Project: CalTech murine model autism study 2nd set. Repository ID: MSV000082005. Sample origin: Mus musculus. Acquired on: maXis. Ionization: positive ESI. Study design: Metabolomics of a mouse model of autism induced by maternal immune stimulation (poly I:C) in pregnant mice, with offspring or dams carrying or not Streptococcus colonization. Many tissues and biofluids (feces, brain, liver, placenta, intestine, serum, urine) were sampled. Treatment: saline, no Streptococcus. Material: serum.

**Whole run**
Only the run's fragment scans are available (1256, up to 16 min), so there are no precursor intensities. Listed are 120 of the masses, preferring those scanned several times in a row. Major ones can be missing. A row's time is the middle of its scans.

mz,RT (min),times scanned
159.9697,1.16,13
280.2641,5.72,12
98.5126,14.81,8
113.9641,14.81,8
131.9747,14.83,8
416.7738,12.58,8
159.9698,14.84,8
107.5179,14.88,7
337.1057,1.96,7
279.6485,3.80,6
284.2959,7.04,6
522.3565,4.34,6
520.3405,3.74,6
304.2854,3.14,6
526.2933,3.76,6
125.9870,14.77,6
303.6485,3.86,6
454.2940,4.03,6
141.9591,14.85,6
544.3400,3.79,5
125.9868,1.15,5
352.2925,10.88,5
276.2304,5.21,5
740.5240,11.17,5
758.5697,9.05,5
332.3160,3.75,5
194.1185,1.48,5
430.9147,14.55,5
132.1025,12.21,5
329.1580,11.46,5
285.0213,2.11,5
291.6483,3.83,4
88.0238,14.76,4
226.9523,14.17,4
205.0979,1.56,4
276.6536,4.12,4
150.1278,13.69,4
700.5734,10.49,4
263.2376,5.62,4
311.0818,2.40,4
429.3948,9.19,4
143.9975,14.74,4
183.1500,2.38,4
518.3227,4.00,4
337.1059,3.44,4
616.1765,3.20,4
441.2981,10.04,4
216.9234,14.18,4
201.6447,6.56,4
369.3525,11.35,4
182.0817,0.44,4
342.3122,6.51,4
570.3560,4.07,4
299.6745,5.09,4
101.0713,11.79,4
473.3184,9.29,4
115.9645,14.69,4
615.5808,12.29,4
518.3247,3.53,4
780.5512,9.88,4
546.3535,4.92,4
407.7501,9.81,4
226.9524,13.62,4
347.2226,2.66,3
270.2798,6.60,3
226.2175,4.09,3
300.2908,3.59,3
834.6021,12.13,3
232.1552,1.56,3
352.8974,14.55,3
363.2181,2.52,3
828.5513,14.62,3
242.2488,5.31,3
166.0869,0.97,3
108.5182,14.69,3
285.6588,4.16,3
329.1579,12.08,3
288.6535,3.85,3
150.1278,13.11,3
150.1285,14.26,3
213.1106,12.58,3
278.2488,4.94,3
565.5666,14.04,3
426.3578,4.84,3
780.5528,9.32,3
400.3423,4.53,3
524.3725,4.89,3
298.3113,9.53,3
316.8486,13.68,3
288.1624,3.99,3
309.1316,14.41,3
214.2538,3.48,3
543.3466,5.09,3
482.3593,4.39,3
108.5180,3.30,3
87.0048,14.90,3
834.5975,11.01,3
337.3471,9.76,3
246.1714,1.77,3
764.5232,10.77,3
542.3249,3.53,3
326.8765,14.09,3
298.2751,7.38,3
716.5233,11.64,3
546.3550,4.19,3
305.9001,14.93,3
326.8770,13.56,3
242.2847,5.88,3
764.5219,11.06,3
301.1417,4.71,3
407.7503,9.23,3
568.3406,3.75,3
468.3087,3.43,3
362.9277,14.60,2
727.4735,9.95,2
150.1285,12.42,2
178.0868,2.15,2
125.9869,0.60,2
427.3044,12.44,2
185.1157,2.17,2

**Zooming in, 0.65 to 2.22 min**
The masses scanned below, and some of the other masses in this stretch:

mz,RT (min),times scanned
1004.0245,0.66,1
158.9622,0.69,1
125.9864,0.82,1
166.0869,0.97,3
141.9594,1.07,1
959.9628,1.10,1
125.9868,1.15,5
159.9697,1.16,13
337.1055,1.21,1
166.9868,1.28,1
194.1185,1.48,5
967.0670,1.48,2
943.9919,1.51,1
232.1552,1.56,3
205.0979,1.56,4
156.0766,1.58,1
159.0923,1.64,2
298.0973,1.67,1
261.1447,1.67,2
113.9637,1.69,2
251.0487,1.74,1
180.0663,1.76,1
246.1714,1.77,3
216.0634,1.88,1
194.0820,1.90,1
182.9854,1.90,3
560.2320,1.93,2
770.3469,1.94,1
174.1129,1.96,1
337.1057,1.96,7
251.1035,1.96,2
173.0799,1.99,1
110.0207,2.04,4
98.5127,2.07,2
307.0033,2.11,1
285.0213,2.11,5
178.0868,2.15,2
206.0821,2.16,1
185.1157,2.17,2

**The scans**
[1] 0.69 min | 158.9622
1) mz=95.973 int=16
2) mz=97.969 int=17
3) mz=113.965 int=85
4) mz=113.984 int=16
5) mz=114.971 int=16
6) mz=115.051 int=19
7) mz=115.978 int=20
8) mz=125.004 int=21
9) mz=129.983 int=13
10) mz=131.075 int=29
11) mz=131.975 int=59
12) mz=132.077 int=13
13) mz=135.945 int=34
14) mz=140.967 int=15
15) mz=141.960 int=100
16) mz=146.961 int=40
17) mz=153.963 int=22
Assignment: Reads as salt cluster ion. This scan alone may not settle the call. (p = 0.74)

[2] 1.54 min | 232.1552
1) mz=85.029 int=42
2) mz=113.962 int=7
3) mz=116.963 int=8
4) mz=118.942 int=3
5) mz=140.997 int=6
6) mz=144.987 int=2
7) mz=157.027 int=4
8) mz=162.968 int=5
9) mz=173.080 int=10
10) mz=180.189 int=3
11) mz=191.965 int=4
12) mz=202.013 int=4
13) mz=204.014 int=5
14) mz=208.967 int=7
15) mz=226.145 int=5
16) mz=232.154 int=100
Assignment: The ion is C11H22NO4+. (p = 0.94).
Peak formulas, by exact mass:
85.029 C4H5O2+ loss of C7H17NO2
173.080 C8H13O4+ loss of C3H9N
232.154 C11H22NO4+ precursor

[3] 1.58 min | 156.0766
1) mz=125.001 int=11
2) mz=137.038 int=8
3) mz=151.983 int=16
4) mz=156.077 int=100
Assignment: Ion formula probably C6H10N3O2+.

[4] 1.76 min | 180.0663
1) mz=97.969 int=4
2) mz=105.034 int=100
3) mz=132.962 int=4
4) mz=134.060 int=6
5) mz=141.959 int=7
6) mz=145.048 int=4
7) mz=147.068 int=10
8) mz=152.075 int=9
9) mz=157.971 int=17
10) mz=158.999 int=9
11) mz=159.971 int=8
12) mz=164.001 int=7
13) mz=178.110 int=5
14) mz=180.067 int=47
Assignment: The ion is C9H10NO3+. (p = 0.96).
Peak formulas, by exact mass:
105.034 C7H5O+ loss of C2H5NO2
134.060 C8H8NO+ loss of CH2O2
180.067 C9H10NO3+ precursor

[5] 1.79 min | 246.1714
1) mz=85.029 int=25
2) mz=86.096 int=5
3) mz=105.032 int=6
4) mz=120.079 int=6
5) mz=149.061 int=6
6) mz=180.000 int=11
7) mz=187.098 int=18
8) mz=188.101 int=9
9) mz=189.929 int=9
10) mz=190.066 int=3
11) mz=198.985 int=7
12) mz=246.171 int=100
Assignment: Ion formula probably C12H24NO4+. (p = 0.86).
Peak formulas, by exact mass:
85.029 C4H5O2+ loss of C8H19NO2
86.096 C5H12N+ loss of C7H12O4
187.098 C9H15O4+ loss of C3H9N
246.171 C12H24NO4+ precursor

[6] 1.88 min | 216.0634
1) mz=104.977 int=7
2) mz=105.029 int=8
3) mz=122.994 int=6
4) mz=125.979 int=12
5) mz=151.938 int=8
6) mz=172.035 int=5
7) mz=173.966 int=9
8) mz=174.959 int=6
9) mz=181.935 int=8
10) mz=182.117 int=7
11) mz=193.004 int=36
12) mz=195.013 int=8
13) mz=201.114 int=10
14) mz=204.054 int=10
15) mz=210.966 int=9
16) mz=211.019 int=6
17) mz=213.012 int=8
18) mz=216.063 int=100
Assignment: The ion is C10H11NNaO3+. Another ion of the same compound would help confirm this.

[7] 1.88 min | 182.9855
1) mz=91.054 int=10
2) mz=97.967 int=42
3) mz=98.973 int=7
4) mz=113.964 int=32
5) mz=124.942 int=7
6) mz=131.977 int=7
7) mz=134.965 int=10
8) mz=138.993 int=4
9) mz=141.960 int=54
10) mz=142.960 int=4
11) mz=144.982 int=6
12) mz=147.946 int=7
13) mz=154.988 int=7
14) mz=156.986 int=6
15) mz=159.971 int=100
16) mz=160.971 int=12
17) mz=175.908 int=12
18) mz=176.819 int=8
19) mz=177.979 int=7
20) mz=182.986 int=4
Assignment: Reads as inorganic or metal-containing ion. (p = 0.80)

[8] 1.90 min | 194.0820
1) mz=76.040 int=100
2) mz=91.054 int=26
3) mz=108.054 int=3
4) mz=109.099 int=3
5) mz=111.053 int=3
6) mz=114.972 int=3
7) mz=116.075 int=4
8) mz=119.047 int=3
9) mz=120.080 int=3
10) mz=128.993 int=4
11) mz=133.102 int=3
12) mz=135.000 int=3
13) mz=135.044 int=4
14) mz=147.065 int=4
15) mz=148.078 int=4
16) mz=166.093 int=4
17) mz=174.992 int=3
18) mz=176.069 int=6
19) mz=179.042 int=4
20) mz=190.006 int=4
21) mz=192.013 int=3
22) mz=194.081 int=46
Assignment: Tentatively Phenylacetylglycine, O=C(O)CNC(=O)Cc1ccccc1 (C10H11NO3, [M+H]+). (p = 0.58).
Chance of each structure for C10H11NO3 [M+H]+:
Phenylacetylglycine, O=C(O)CNC(=O)Cc1ccccc1, p=0.58
not listed, p=0.42
Peak formulas, by exact mass:
76.040 C2H6NO2+ loss of C8H6O
91.054 C7H7+ loss of C3H5NO3
194.081 C10H12NO3+ precursor

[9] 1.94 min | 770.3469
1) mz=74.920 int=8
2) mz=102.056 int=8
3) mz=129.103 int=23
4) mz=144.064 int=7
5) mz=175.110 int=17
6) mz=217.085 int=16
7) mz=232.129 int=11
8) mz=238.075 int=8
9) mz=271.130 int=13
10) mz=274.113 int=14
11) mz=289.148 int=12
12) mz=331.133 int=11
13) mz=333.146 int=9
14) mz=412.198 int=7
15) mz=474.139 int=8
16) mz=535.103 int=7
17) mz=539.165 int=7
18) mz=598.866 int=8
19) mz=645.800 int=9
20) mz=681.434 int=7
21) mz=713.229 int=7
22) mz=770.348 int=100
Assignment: No formula scored well. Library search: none.

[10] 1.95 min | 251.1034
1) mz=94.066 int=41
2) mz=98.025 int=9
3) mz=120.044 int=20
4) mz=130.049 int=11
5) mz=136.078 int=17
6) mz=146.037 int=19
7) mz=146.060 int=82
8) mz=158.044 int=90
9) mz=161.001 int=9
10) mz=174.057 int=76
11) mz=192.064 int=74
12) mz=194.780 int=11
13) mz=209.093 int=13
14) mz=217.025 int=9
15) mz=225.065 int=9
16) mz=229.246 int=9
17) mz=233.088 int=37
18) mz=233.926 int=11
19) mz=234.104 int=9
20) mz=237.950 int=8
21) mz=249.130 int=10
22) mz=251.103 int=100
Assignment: The ion is C12H15N2O4+. This scan alone may not settle the call.

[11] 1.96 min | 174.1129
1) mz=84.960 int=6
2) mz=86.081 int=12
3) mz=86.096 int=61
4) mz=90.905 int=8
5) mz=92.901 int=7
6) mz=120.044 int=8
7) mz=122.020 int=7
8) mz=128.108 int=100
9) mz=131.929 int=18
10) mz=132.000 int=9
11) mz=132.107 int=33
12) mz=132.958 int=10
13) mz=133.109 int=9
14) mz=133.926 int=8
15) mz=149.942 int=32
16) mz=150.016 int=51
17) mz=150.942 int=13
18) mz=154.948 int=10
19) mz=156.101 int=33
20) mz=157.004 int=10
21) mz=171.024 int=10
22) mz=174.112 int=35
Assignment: Likely formula C8H15NO3 ([M+H]+, ion C8H16NO3+). (p = 0.93). Likely class: Carboxylic acids and derivatives.
Chance of each structure for C8H15NO3 [M+H]+:
N-acetyl-l-leucine, CC(=O)NC(CC(C)C)C(=O)O, p=0.29
N-Acetyl-allo-isoleucine, CCC(C)C(NC(C)=O)C(=O)O, p=0.18
not listed, p=0.53
Peak formulas, by exact mass:
86.096 C5H12N+ loss of C3H4O3
128.108 C7H14NO+ loss of CH2O2
156.101 C8H14NO2+ loss of H2O
174.112 C8H16NO3+ precursor

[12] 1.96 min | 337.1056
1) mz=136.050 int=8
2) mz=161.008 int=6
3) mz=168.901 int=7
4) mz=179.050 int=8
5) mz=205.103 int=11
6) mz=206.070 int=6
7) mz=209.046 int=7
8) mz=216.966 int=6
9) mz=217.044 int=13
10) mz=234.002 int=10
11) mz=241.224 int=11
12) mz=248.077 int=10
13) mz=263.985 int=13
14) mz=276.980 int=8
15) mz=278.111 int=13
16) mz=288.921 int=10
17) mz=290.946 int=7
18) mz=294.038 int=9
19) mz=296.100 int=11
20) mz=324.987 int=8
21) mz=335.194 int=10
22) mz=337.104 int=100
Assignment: Ion formula probably C18H18NaO5+.

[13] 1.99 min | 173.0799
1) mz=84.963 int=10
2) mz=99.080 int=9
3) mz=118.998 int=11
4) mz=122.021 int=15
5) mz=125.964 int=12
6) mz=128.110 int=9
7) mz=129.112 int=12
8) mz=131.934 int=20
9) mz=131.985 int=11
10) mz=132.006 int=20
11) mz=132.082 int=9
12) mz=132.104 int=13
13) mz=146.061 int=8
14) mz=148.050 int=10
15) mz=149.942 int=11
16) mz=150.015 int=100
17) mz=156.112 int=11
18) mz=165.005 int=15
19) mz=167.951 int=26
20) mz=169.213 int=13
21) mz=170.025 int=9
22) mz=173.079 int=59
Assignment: Ion formula probably C6H14NaO4+. The call may need more than this one scan. Much of the strong signal is not assigned to this ion.

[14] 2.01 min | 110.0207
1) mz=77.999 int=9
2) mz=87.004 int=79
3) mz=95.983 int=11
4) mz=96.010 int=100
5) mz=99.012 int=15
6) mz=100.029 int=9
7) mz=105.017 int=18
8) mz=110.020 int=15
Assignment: Reads as inorganic or metal-containing ion. This scan alone may not settle the call. (p = 0.90)

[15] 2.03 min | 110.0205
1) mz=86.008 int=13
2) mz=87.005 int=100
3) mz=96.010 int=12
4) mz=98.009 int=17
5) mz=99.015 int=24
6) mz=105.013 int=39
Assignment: Reads as inorganic or metal-containing ion. This scan alone may not settle the call. (p = 0.90)

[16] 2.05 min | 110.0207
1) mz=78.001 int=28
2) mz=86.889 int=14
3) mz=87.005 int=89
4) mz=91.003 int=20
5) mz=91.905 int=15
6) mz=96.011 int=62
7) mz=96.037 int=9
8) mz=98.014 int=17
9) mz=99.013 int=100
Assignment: Reads as inorganic or metal-containing ion. This scan alone may not settle the call. (p = 0.89)

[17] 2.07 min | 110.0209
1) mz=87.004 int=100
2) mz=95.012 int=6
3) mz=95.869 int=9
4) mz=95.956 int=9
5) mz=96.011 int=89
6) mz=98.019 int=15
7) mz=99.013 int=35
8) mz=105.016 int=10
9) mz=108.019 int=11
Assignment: Reads as inorganic or metal-containing ion. This scan alone may not settle the call. (p = 0.87)

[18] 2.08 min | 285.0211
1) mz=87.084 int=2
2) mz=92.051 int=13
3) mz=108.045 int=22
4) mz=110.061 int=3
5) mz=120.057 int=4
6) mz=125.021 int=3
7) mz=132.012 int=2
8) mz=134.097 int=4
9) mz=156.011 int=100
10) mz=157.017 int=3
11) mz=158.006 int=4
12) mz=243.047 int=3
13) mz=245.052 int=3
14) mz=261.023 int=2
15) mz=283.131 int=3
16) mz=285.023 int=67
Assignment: Tentatively Sulfachloropyridazine, Nc1ccc(S(=O)(=O)Nc2ccc(Cl)nn2)cc1 (C10H9ClN4O2S, [M+H]+). (p = 0.63). Likely class: Benzene and substituted derivatives.
Chance of each structure for C10H9ClN4O2S [M+H]+:
Sulfachloropyridazine, Nc1ccc(S(=O)(=O)Nc2ccc(Cl)nn2)cc1, p=0.63
Sulfaclozine, Nc1ccc(S(=O)(=O)Nc2cncc(Cl)n2)cc1, p=0.04
not listed, p=0.33
Peak formulas, by exact mass:
92.051 C6H6N+ loss of C4H4ClN3O2S
108.045 C6H6NO+ loss of C4H4ClN3OS
156.011 C6H6NO2S+ loss of C4H4ClN3
285.023 C10H10ClN4O2S+ precursor

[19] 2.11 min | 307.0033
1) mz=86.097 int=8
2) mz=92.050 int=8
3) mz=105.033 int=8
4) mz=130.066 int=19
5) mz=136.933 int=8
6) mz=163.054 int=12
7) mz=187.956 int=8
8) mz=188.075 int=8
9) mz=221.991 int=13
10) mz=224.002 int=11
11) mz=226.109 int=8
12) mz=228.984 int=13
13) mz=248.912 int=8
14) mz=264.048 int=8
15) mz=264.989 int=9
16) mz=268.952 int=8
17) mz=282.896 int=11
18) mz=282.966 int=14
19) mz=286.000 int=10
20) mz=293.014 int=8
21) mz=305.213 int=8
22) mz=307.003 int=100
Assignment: Appears at about the same time as scan 18, and together they fit one molecule, C10H9ClN4O2S, as [M+H]+ there and [M+Na]+ here. The ion is then C10H9ClN4NaO2S+.

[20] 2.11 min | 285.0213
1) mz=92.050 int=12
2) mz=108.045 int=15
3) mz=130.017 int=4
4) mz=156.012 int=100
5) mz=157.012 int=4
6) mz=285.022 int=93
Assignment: Tentatively Sulfachloropyridazine, Nc1ccc(S(=O)(=O)Nc2ccc(Cl)nn2)cc1 (C10H9ClN4O2S, [M+H]+). (p = 0.65).
Chance of each structure for C10H9ClN4O2S [M+H]+:
Sulfachloropyridazine, Nc1ccc(S(=O)(=O)Nc2ccc(Cl)nn2)cc1, p=0.65
Sulfaclozine, Nc1ccc(S(=O)(=O)Nc2cncc(Cl)n2)cc1, p=0.04
not listed, p=0.31
Peak formulas, by exact mass:
92.050 C6H6N+ loss of C4H4ClN3O2S
108.045 C6H6NO+ loss of C4H4ClN3OS
156.012 C6H6NO2S+ loss of C4H4ClN3
285.022 C10H10ClN4O2S+ precursor

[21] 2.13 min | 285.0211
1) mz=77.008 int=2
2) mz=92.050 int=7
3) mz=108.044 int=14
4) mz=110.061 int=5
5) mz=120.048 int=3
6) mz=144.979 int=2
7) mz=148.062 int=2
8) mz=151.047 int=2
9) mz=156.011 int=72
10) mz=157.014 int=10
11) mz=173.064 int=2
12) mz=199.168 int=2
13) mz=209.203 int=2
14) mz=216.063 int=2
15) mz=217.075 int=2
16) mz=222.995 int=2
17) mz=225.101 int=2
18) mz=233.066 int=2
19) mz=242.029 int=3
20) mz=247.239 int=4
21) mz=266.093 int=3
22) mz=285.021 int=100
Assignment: Tentatively Sulfachloropyridazine, Nc1ccc(S(=O)(=O)Nc2ccc(Cl)nn2)cc1 (C10H9ClN4O2S, [M+H]+). (p = 0.62).
Chance of each structure for C10H9ClN4O2S [M+H]+:
Sulfachloropyridazine, Nc1ccc(S(=O)(=O)Nc2ccc(Cl)nn2)cc1, p=0.62
Sulfaclozine, Nc1ccc(S(=O)(=O)Nc2cncc(Cl)n2)cc1, p=0.04
not listed, p=0.34
Peak formulas, by exact mass:
92.050 C6H6N+ loss of C4H4ClN3O2S
108.044 C6H6NO+ loss of C4H4ClN3OS
110.061 C6H8NO+ loss of C4H2ClN3OS
156.011 C6H6NO2S+ loss of C4H4ClN3
285.021 C10H10ClN4O2S+ precursor

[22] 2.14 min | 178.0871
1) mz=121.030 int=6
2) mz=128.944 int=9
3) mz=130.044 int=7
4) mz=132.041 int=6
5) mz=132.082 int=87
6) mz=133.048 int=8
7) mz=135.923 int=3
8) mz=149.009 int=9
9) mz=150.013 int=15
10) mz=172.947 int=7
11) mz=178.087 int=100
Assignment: Likely formula C10H11NO2 ([M+H]+, ion C10H12NO2+). (p = 0.86).
Peak formulas, by exact mass:
121.030 C7H5O2+ loss of C3H7N
132.082 C9H10N+ loss of CH2O2
178.087 C10H12NO2+ precursor

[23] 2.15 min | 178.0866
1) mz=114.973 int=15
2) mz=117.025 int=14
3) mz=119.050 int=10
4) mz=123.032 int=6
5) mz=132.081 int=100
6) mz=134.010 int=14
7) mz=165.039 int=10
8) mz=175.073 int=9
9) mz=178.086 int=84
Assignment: Likely formula C10H11NO2 ([M+H]+, ion C10H12NO2+). (p = 0.90).
Chance of each structure for C10H11NO2 [M+H]+:
1,2,3,4-Tetrahydroisoquinoline-3-carboxylic acid, O=C(O)C1Cc2ccccc2CN1, p=0.14
not listed, p=0.86
Peak formulas, by exact mass:
119.050 C8H7O+ loss of C2H5NO
132.081 C9H10N+ loss of CH2O2
178.086 C10H12NO2+ precursor

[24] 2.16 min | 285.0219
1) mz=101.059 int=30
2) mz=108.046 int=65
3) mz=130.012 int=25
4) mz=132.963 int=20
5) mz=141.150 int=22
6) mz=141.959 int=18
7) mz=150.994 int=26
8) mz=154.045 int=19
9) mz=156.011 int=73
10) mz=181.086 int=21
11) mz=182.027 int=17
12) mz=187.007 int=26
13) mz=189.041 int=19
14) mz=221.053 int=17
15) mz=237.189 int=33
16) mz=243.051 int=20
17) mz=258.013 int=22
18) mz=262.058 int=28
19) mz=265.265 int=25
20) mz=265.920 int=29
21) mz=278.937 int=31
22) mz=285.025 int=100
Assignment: Tentatively Sulfachloropyridazine, Nc1ccc(S(=O)(=O)Nc2ccc(Cl)nn2)cc1 (C10H9ClN4O2S, [M+H]+).

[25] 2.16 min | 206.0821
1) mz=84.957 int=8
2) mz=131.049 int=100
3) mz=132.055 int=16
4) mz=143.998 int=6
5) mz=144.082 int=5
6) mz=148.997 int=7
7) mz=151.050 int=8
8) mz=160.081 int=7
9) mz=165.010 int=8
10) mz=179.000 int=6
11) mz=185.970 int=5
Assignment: Ion formula probably C11H12NO3+. (p = 0.74).
Peak formulas, by exact mass:
131.049 C9H7O+ loss of C2H5NO2
144.082 C10H10N+ loss of CH2O3

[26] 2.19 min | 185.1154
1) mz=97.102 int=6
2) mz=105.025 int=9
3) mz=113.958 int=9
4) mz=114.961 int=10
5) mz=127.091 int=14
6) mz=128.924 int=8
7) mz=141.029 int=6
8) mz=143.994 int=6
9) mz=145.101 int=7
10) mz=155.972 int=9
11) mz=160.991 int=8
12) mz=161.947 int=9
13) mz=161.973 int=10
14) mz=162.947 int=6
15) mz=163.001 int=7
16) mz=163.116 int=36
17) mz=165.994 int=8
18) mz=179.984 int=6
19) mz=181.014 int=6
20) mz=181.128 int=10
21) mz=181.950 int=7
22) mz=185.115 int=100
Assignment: No formula scored well. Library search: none.

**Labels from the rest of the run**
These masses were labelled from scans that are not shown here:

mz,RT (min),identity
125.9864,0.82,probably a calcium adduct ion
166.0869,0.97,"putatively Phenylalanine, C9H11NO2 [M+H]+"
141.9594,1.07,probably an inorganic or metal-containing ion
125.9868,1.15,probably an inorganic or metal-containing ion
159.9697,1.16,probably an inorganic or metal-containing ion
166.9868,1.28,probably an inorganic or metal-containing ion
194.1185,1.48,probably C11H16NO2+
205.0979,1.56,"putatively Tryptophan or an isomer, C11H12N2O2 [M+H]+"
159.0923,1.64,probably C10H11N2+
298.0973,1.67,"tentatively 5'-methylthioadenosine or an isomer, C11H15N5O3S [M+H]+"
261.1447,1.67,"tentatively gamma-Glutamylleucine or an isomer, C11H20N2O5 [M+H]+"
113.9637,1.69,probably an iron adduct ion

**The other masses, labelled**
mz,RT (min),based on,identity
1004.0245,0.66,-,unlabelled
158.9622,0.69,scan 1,probably a salt cluster ion
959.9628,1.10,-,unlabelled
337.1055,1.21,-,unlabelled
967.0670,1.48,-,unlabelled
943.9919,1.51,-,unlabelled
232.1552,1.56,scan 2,C11H22NO4+
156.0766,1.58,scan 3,tentatively C6H10N3O2+
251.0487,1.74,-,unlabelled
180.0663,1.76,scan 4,C9H10NO3+
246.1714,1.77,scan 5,tentatively C12H24NO4+
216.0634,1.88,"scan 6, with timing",probably [M+Na]+ of the molecule that gives 194.0820 (tentatively Phenylacetylglycine)
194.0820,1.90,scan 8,"tentatively Phenylacetylglycine, C10H11NO3 [M+H]+"
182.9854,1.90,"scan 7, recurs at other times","probably an inorganic or metal-containing ion (perhaps background, or a peak's tail)"
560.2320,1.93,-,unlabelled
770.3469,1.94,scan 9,unlabelled
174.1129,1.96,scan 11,probably C8H15NO3 [M+H]+
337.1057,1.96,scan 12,tentatively C18H18NaO5+
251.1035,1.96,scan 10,probably C12H15N2O4+
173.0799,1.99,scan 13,tentatively C6H14NaO4+ (the spectrum may be mixed)
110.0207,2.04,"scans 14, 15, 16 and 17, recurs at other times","probably an inorganic or metal-containing ion (perhaps background, or a peak's tail)"
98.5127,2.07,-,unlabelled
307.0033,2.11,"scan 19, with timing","probably [M+Na]+ of the molecule that gives 285.0213 (tentatively Sulfachloropyridazine), often an added standard"
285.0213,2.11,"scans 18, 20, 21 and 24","tentatively Sulfachloropyridazine, C10H9ClN4O2S [M+H]+, often an added standard"
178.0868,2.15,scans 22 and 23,probably C10H11NO2 [M+H]+
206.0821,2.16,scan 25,tentatively C11H12NO3+
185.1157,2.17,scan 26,unlabelled

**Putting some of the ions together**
- At 1.90 min, 2 masses probably come from one molecule, tentatively Phenylacetylglycine (C10H11NO3): 194.0820 [M+H]+ and 216.0634 [M+Na]+.
- At 2.11 min, 2 masses probably come from one molecule, tentatively Sulfachloropyridazine (C10H9ClN4O2S), often an added standard: 285.0213 [M+H]+ and 307.0033 [M+Na]+.